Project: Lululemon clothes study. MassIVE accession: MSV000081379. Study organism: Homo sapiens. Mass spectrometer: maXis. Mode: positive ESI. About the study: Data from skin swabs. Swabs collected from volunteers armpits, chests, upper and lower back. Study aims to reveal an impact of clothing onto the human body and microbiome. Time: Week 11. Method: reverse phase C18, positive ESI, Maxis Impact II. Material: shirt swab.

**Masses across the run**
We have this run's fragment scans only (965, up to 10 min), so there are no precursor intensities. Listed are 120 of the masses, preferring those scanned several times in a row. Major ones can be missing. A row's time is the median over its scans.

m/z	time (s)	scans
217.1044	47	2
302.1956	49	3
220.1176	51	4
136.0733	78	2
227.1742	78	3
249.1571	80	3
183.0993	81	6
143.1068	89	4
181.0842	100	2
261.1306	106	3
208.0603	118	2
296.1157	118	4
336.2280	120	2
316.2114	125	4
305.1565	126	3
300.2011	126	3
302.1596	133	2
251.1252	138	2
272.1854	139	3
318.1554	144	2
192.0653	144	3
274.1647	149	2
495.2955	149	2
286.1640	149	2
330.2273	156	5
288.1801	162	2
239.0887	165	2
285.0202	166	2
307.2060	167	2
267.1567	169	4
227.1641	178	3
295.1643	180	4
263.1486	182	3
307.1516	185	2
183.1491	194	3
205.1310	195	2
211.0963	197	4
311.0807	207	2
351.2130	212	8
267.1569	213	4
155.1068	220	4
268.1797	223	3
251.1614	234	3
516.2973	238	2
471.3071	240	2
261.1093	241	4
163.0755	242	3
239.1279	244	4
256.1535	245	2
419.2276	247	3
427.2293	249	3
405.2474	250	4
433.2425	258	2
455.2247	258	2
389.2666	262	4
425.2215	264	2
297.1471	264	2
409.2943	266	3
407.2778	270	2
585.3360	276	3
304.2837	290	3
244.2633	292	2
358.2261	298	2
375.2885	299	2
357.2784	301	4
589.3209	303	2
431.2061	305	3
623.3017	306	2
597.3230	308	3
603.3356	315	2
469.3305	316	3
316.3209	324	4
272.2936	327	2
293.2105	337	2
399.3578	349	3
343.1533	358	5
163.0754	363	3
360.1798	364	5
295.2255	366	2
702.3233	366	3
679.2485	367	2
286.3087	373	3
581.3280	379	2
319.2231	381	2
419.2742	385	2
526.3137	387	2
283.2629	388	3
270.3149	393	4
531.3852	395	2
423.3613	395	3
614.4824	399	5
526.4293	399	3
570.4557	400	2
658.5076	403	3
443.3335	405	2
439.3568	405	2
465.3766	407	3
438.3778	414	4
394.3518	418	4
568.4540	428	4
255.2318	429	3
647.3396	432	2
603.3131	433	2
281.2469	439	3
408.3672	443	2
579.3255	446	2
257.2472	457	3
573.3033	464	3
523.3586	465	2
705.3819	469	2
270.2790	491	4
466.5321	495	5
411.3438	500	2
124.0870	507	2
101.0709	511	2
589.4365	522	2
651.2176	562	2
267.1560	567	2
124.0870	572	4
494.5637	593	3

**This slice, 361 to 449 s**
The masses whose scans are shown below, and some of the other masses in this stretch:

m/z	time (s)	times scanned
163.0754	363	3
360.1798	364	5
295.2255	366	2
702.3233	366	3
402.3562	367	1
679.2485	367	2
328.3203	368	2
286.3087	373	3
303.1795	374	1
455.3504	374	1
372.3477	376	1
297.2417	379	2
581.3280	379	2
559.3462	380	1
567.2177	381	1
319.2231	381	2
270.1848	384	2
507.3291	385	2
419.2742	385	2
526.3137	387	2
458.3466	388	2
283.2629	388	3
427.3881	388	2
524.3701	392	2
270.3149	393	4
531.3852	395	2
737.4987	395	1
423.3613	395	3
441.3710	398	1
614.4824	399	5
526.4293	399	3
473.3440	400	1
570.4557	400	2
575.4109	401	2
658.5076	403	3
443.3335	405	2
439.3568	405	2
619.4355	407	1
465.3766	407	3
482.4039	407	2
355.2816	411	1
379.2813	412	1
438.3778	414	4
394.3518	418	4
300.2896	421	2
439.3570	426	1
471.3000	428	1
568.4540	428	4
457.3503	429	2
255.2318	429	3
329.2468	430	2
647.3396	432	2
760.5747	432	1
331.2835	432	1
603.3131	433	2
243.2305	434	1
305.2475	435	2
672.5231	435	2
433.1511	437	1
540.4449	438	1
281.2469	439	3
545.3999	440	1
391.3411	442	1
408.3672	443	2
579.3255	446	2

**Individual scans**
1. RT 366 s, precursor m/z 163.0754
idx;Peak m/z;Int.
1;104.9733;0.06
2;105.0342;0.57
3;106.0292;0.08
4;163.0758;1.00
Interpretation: Composition C10H11O2+; not identified further. Possibly formed in the source.
Peaks: 163.0758: precursor; 105.0342: C7H5O+ (C3H6O lost)

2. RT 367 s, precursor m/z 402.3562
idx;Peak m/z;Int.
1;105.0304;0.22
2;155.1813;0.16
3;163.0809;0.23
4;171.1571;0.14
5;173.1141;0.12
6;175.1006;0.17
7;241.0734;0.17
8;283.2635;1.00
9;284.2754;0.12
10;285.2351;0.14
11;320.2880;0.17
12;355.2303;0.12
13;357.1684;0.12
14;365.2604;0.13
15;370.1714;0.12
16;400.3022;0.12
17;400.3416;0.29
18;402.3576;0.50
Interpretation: Small ions: 155.1813 C11H23+. Tentative formulas, best first: C23H48NO4+, score 0.19.

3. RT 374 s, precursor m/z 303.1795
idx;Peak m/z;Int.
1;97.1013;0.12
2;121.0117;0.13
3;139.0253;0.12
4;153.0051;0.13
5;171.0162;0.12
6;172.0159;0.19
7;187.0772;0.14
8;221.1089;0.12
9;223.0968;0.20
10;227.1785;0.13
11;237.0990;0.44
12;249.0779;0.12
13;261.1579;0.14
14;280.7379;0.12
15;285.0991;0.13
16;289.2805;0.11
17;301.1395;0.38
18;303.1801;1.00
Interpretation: Small ions: 97.1013 C7H13+.

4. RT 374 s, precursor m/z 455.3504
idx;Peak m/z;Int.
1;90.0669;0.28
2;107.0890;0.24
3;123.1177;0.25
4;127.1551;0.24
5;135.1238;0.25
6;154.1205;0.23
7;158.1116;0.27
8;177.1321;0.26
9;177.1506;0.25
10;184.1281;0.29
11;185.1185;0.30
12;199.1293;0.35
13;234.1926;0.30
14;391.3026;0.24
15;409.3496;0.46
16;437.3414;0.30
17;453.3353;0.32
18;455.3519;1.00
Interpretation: Composition C30H47O3+; not identified further. Some main peaks are unassigned, so the spectrum may be mixed.

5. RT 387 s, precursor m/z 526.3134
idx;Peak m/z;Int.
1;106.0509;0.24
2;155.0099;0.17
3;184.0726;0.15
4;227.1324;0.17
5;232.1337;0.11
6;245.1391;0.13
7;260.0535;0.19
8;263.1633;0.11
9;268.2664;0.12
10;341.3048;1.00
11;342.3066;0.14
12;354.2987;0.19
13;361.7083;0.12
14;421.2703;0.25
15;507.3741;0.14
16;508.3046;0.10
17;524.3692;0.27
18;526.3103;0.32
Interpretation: Probably LPS 18:0, C24H48NO9P, as [M+H]+.
Peaks: 526.3103: precursor; 508.3046: C24H47NO8P+ (H2O lost); 421.2703: C21H42O6P+ (C3H7NO3 lost); 354.2987: C21H40NO3+ (C3H9O6P lost); 341.3048: C21H41O3+ (C3H8NO6P lost); 268.2664: C17H34NO+; 263.1633: C16H23O3+; 245.1391: C12H21O5+; 232.1337: C14H18NO2+; 184.0726: C5H15NO4P+; 155.0099: C3H8O5P+; 106.0509: C3H8NO3+

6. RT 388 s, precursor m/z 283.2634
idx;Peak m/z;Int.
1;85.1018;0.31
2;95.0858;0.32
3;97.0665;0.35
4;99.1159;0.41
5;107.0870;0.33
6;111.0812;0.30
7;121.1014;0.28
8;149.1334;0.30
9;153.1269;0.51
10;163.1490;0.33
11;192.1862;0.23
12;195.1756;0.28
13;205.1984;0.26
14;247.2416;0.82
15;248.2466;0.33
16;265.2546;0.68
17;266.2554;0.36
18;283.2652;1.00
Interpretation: Composition C18H35O2+; not identified further.
Peaks: 283.2652: precursor; 265.2546: C18H33O+ (H2O lost); 247.2416: C18H31+ (2 H2O lost); 195.1756: C13H23O+ (C5H12O lost); 153.1269: C10H17O+ (C8H18O lost); 149.1334: C11H17+; 121.1014: C9H13+; 111.0812: C7H11O+ (C11H24O lost); 107.0870: C8H11+; 99.1159: C7H15+ (C11H20O2 lost); 97.0665: C6H9O+ (C12H26O lost); 95.0858: C7H11+ (C11H24O2 lost); 85.1018: C6H13+ (C12H22O2 lost)

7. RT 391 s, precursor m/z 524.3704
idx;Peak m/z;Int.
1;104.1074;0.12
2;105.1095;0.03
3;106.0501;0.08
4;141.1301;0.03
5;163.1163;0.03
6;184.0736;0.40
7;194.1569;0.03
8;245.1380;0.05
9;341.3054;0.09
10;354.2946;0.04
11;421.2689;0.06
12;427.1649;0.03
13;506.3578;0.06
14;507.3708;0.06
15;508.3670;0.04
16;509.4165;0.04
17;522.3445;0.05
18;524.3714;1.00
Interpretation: Lipid: LPC 18:0 (C26H54NO7P, [M+H]+).
Peaks: 524.3714: precursor; 506.3578: C26H53NO6P+ (H2O lost); 421.2689: C21H42O6P+ (C5H13NO lost); 341.3054: C21H41O3+ (C5H14NO4P lost); 106.0501: C3H8NO3+; 104.1074: C5H14NO+

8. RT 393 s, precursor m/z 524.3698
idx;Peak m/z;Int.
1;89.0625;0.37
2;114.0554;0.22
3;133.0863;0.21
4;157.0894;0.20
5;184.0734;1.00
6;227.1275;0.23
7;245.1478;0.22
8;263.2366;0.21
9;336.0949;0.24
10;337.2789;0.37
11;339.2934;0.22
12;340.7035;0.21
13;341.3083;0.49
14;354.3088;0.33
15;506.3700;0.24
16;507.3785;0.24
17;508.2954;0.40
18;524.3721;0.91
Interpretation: Best ion formula, uncertain: C26H55NO7P+.
Peaks: 524.3721: precursor; 263.2366: C18H31O+; 227.1275: C12H19O4+; 184.0734: C5H15NO4P+; 114.0554: C5H8NO2+

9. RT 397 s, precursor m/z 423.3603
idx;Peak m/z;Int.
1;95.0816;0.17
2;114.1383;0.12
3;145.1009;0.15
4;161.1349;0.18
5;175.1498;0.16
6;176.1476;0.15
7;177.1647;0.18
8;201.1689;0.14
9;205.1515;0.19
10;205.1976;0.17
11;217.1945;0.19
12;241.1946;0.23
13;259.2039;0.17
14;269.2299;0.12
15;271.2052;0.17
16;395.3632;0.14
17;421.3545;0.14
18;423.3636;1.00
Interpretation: Best ion formula, uncertain: C30H47O+. This scan alone may not settle the call.

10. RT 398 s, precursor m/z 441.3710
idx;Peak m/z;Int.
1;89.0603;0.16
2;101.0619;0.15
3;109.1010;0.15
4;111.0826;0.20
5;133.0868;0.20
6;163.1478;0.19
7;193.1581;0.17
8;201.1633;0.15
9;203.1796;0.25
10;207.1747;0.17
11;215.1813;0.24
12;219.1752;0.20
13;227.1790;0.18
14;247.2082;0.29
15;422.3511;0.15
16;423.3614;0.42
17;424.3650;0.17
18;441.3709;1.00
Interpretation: Composition C30H49O2+; not identified further.
Peaks: 441.3709: precursor; 423.3614: C30H47O+ (H2O lost); 247.2082: C17H27O+ (C13H22O lost); 227.1790: C17H23+; 219.1752: C15H23O+; 215.1813: C16H23+; 207.1747: C14H23O+; 203.1796: C15H23+; 201.1633: C15H21+; 193.1581: C13H21O+; 163.1478: C12H19+; 109.1010: C8H13+

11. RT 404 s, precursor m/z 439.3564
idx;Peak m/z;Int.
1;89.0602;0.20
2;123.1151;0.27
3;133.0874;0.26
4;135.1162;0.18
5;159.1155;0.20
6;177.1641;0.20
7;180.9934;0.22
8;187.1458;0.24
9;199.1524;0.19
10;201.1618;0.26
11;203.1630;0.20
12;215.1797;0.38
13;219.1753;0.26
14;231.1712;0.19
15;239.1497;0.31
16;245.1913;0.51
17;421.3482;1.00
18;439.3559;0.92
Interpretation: Composition C30H47O2+; not identified further.
Peaks: 439.3559: precursor; 421.3482: C30H45O+ (H2O lost); 245.1913: C17H25O+ (C13H22O lost); 219.1753: C15H23O+; 215.1797: C16H23+; 201.1618: C15H21+; 177.1641: C13H21+; 159.1155: C12H15+; 135.1162: C10H15+; 123.1151: C9H15+

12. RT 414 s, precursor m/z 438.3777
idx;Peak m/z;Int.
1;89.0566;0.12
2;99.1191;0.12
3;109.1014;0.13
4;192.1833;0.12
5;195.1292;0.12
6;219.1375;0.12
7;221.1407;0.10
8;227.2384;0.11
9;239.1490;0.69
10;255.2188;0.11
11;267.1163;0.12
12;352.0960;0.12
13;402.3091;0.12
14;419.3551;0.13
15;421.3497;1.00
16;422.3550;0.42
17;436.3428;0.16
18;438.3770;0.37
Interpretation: Composition C23H52NO6+; not identified further. This scan alone may not settle the call.

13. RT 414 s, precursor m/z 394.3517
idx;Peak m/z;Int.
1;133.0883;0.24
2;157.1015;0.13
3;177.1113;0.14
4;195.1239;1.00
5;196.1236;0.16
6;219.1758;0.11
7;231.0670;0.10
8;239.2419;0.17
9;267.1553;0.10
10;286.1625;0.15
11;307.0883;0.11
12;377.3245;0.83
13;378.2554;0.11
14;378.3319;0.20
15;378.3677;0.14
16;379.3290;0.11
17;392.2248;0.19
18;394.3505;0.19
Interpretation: Best ion formula, uncertain: C21H48NO5+.
Peaks: 394.3505: precursor; 377.3245: C21H45O5+ (NH3 lost); 195.1239: C8H19O5+ (C13H29N lost)
Structure candidates for C21H44O5 [M+NH4]+, most likely first: 2-[2-[2-(2-tridecoxyethoxy)ethoxy]ethoxy]ethanol, CCCCCCCCCCCCCOCCOCCOCCOCCO: 0.11; not listed: 0.89

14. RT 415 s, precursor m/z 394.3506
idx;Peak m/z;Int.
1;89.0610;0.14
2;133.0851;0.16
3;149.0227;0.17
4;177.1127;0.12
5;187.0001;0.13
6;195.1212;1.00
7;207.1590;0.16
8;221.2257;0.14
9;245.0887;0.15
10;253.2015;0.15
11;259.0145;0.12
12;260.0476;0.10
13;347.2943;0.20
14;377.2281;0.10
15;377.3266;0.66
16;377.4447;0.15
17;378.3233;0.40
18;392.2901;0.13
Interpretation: Composition C21H48NO5+; not identified further. This scan alone may not settle the call.
Peaks: 378.3233: C20H44NO5+ (CH4 lost); 377.3266: C21H45O5+ (NH3 lost); 207.1590: C10H23O4+ (C11H25NO lost); 195.1212: C8H19O5+ (C13H29N lost)

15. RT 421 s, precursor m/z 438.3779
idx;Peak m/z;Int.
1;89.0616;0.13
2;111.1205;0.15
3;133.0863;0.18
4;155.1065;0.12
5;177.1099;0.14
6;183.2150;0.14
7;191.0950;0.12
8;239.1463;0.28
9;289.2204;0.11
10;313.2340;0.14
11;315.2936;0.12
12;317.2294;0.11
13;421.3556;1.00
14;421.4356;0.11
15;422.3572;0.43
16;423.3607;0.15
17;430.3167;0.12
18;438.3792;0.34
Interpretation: Composition C23H52NO6+; not identified further. This scan alone may not settle the call.

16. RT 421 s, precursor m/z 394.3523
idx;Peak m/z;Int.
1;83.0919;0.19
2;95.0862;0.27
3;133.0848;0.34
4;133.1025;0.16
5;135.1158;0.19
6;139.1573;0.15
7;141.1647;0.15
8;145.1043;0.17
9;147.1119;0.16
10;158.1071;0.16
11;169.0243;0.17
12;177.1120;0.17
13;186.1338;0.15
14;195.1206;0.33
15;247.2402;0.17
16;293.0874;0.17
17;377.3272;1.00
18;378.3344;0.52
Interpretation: Composition C21H48NO5+; not identified further. This scan alone may not settle the call.

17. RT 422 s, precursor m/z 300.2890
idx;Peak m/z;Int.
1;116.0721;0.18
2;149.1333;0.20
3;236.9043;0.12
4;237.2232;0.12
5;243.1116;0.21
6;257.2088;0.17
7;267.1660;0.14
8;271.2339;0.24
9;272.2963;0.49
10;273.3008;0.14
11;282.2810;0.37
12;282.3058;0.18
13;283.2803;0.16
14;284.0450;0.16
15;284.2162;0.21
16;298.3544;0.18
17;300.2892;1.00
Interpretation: Best ion formula, uncertain: C18H38NO2+.

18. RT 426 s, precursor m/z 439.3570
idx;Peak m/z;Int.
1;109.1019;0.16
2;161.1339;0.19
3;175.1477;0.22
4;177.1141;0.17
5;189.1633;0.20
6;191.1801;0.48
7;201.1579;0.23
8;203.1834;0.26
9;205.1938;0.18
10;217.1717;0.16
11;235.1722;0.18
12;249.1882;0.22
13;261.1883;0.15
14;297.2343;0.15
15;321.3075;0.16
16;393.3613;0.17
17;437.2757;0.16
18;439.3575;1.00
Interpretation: Composition C30H47O2+; not identified further. Some main peaks are unassigned, so the spectrum may be mixed.

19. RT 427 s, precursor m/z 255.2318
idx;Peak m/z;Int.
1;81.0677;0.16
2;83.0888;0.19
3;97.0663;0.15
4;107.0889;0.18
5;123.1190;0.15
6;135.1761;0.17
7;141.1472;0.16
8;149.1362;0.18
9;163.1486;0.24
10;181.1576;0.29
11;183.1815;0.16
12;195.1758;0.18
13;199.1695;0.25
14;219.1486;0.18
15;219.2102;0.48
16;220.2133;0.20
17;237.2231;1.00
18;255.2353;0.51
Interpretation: Losses from the precursor: H2O to 237.2231, 2 H2O to 219.2102, C4H8 to 199.1695.

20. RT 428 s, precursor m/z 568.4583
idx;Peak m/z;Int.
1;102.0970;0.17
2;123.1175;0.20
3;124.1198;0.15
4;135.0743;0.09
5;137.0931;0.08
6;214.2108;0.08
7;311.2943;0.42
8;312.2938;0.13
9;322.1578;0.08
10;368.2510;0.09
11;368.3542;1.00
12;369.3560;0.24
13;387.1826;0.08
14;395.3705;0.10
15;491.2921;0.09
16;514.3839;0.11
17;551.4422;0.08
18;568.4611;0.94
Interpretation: Small ions: 123.1175 C9H15+.

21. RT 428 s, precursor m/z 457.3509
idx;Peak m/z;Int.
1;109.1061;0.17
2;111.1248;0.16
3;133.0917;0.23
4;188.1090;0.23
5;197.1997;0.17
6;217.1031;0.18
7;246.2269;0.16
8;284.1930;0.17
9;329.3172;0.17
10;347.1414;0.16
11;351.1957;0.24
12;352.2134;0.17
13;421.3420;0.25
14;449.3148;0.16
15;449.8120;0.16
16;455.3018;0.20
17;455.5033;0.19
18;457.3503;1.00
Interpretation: Best ion formula, uncertain: C24H50NaO6+. This ion alone may not settle the call. Some main peaks are unassigned, so the spectrum may be mixed.

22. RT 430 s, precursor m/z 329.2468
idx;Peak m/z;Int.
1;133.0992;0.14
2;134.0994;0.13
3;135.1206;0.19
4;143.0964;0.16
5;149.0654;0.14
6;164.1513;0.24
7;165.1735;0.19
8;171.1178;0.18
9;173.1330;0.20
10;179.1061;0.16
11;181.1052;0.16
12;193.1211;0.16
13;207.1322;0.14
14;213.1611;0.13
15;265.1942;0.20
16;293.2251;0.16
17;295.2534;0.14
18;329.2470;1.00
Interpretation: Best ion formula, uncertain: C22H33O2+. Some main peaks are unassigned, so the spectrum may be mixed.

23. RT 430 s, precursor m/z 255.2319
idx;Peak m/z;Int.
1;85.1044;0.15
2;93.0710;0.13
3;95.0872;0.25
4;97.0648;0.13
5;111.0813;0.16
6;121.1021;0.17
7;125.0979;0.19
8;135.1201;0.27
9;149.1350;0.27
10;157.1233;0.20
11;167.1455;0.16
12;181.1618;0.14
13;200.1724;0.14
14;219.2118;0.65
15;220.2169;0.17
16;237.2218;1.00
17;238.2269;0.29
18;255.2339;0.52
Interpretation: Composition C16H31O2+; not identified further.
Peaks: 255.2339: precursor; 237.2218: C16H29O+ (H2O lost); 219.2118: C16H27+ (2 H2O lost); 157.1233: C9H17O2+ (C7H14 lost); 125.0979: C8H13O+ (C8H18O lost); 121.1021: C9H13+; 111.0813: C7H11O+ (C9H20O lost); 97.0648: C6H9O+ (C10H22O lost); 95.0872: C7H11+ (C9H20O2 lost); 93.0710: C7H9+

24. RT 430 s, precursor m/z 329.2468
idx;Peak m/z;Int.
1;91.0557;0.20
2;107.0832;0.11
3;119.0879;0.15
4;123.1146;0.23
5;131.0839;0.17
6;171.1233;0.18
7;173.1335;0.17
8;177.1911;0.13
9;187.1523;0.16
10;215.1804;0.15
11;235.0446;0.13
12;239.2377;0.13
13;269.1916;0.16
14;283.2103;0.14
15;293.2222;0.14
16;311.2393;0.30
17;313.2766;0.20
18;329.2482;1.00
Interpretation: Best ion formula, uncertain: C22H33O2+.

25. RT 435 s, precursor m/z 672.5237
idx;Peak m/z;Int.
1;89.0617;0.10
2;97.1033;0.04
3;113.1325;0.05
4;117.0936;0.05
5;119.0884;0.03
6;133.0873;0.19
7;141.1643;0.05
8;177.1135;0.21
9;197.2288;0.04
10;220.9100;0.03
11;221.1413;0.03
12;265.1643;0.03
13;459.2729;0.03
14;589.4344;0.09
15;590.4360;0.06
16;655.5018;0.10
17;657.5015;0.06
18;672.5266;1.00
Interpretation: Ion C34H74NO11+, likely [M+NH4]+ of C34H70O11; structure open.
Peaks: 672.5266: precursor; 655.5018: C34H71O11+ (NH3 lost); 265.1643: C12H25O6+; 197.2288: C14H29+; 177.1135: C8H17O4+; 141.1643: C10H21+; 133.0873: C6H13O3+; 113.1325: C8H17+; 89.0617: C4H9O2+
Structure candidates for C34H70O11 [M+NH4]+, most likely first: CCCCCCCCCCCCCCOCCOCCOCCOCCOCCOCCOCCOCCOCCOCCO: 0.29; CCCCCCCCOCCOCCOCCOCCOCCOCCOCCOCCOCCOCCOCCCCCC: 0.03; not listed: 0.68

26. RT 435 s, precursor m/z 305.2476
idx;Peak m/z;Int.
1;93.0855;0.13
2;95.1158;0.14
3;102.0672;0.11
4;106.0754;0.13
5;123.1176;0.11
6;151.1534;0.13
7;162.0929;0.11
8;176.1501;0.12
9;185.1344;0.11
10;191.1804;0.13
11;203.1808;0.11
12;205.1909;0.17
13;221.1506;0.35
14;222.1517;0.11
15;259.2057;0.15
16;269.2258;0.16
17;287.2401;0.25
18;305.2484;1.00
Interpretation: Best ion formula, uncertain: C20H33O2+.

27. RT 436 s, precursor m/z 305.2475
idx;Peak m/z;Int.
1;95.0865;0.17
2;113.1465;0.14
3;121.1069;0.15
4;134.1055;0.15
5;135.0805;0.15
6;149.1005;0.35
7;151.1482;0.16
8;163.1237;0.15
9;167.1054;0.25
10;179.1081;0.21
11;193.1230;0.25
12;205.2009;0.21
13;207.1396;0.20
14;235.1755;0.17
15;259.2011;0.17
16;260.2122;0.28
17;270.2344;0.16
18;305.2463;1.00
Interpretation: Best ion formula, uncertain: C20H33O2+.
Peaks: 305.2463: precursor; 207.1396: C13H19O2+ (C7H14 lost); 193.1230: C12H17O2+ (C8H16 lost); 179.1081: C11H15O2+ (C9H18 lost); 167.1054: C10H15O2+ (C10H18 lost); 151.1482: C11H19+ (C9H14O2 lost); 135.0805: C9H11O+ (C11H22O lost); 95.0865: C7H11+

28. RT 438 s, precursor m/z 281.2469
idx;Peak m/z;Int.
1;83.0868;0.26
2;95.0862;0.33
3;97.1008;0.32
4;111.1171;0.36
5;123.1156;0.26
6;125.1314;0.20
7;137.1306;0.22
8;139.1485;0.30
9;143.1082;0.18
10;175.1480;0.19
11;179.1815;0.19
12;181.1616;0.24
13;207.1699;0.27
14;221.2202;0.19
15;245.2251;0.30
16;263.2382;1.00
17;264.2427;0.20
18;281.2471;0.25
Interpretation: Probably FA 18:2, C18H32O2, as [M+H]+.
Peaks: 281.2471: precursor; 263.2382: C18H31O+ (H2O lost); 245.2251: C18H29+ (2 H2O lost); 179.1815: C13H23+ (C5H10O2 lost); 143.1082: C8H15O2+ (C10H18 lost); 139.1485: C10H19+ (C8H14O2 lost); 125.1314: C9H17+ (C9H16O2 lost); 123.1156: C9H15+ (C9H18O2 lost); 111.1171: C8H15+ (C10H18O2 lost); 97.1008: C7H13+ (C11H20O2 lost); 95.0862: C7H11+ (C11H22O2 lost); 83.0868: C6H11+ (C12H22O2 lost)

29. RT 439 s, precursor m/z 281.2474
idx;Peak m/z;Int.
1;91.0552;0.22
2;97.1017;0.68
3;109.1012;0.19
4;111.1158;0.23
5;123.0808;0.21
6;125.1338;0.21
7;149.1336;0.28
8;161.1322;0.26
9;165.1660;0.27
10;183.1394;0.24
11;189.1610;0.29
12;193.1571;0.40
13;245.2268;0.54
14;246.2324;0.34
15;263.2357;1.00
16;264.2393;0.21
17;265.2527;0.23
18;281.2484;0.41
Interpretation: Probably FA 18:2, C18H32O2, as [M+H]+.
Peaks: 281.2484: precursor; 263.2357: C18H31O+ (H2O lost); 245.2268: C18H29+ (2 H2O lost); 193.1571: C13H21O+ (C5H12O lost); 183.1394: C11H19O2+ (C7H14 lost); 149.1336: C11H17+ (C7H16O2 lost); 125.1338: C9H17+ (C9H16O2 lost); 123.0808: C8H11O+ (C10H22O lost); 111.1158: C8H15+ (C10H18O2 lost); 109.1012: C8H13+ (C10H20O2 lost); 97.1017: C7H13+ (C11H20O2 lost); 91.0552: C7H7+

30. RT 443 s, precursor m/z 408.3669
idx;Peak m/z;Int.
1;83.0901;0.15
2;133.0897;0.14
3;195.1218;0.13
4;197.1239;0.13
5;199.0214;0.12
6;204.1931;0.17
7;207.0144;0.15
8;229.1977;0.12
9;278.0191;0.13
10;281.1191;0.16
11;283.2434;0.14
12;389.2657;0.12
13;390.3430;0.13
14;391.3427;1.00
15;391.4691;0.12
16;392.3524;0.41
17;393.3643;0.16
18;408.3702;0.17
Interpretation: Composition C22H50NO5+; not identified further. This scan alone may not settle the call.

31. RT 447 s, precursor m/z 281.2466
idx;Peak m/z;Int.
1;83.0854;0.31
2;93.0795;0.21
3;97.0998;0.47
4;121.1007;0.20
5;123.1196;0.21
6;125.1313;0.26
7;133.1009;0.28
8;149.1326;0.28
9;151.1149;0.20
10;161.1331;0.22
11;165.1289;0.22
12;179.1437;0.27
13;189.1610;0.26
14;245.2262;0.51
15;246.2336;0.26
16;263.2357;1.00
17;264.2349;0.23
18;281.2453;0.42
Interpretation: Composition C18H33O2+; not identified further.
Peaks: 281.2453: precursor; 263.2357: C18H31O+ (H2O lost); 245.2262: C18H29+ (2 H2O lost); 179.1437: C12H19O+ (C6H14O lost); 165.1289: C11H17O+ (C7H16O lost); 149.1326: C11H17+ (C7H16O2 lost); 133.1009: C10H13+; 125.1313: C9H17+ (C9H16O2 lost); 121.1007: C9H13+ (C9H20O2 lost); 97.0998: C7H13+ (C11H20O2 lost); 83.0854: C6H11+ (C12H22O2 lost)

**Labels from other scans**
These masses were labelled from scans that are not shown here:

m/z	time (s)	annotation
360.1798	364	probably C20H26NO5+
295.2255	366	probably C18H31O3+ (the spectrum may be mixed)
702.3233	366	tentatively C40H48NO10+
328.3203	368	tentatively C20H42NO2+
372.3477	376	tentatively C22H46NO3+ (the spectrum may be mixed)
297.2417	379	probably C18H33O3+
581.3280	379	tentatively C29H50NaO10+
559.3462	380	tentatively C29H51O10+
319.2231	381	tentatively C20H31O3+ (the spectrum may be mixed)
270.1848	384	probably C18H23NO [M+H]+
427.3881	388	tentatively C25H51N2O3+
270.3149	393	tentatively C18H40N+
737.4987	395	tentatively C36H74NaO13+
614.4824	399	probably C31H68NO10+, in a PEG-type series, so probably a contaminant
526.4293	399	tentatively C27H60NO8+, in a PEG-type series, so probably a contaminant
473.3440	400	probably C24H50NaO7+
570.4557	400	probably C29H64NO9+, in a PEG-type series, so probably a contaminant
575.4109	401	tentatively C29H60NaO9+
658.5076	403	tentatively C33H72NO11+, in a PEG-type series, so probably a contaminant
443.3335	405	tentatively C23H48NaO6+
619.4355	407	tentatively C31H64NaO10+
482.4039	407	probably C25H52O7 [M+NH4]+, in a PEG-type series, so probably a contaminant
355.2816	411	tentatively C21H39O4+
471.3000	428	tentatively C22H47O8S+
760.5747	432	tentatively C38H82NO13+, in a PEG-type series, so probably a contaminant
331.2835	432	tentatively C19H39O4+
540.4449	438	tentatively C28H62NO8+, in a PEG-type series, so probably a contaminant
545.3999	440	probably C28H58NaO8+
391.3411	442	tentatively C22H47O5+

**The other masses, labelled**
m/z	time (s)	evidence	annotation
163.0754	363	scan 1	C10H11O2+
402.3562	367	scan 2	unlabelled
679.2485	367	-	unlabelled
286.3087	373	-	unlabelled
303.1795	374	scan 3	unlabelled
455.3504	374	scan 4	probably C30H47O3+ (the spectrum may be mixed)
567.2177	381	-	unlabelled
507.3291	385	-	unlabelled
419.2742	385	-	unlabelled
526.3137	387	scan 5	likely LPS 18:0, C24H48NO9P [M+H]+
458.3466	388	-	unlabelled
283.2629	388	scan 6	C18H35O2+
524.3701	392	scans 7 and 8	LPC 18:0, C26H54NO7P [M+H]+
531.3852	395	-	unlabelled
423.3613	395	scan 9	tentatively C30H47O+
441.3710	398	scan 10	C30H49O2+
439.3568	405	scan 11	C30H47O2+
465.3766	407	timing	probably [M+H]+ of the molecule that gives 482.4039 (C25H52O7), in a PEG-type series, so probably a contaminant
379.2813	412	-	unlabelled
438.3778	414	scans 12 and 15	probably C23H52NO6+, in a PEG-type series, so probably a contaminant
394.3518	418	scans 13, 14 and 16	tentatively C21H48NO5+, in a PEG-type series, so probably a contaminant
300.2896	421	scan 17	tentatively C18H38NO2+
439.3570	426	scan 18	probably C30H47O2+ (the spectrum may be mixed)
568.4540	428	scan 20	unlabelled
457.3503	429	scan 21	tentatively C24H50NaO6+ (the spectrum may be mixed)
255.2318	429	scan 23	C16H31O2+
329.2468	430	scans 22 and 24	tentatively C22H33O2+ (the spectrum may be mixed)
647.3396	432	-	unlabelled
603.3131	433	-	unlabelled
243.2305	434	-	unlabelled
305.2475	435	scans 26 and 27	tentatively C20H33O2+
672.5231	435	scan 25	probably C34H70O11 [M+NH4]+, in a PEG-type series, so probably a contaminant
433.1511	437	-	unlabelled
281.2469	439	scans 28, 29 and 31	likely FA 18:2, C18H32O2 [M+H]+
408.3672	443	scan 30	probably C22H50NO5+, in a PEG-type series, so probably a contaminant
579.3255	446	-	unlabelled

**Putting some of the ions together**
- At 407 s, 2 masses probably come from one molecule, C25H52O7, in a PEG-type series, so probably a contaminant: 482.4039 [M+NH4]+ and 465.3766 [M+H]+.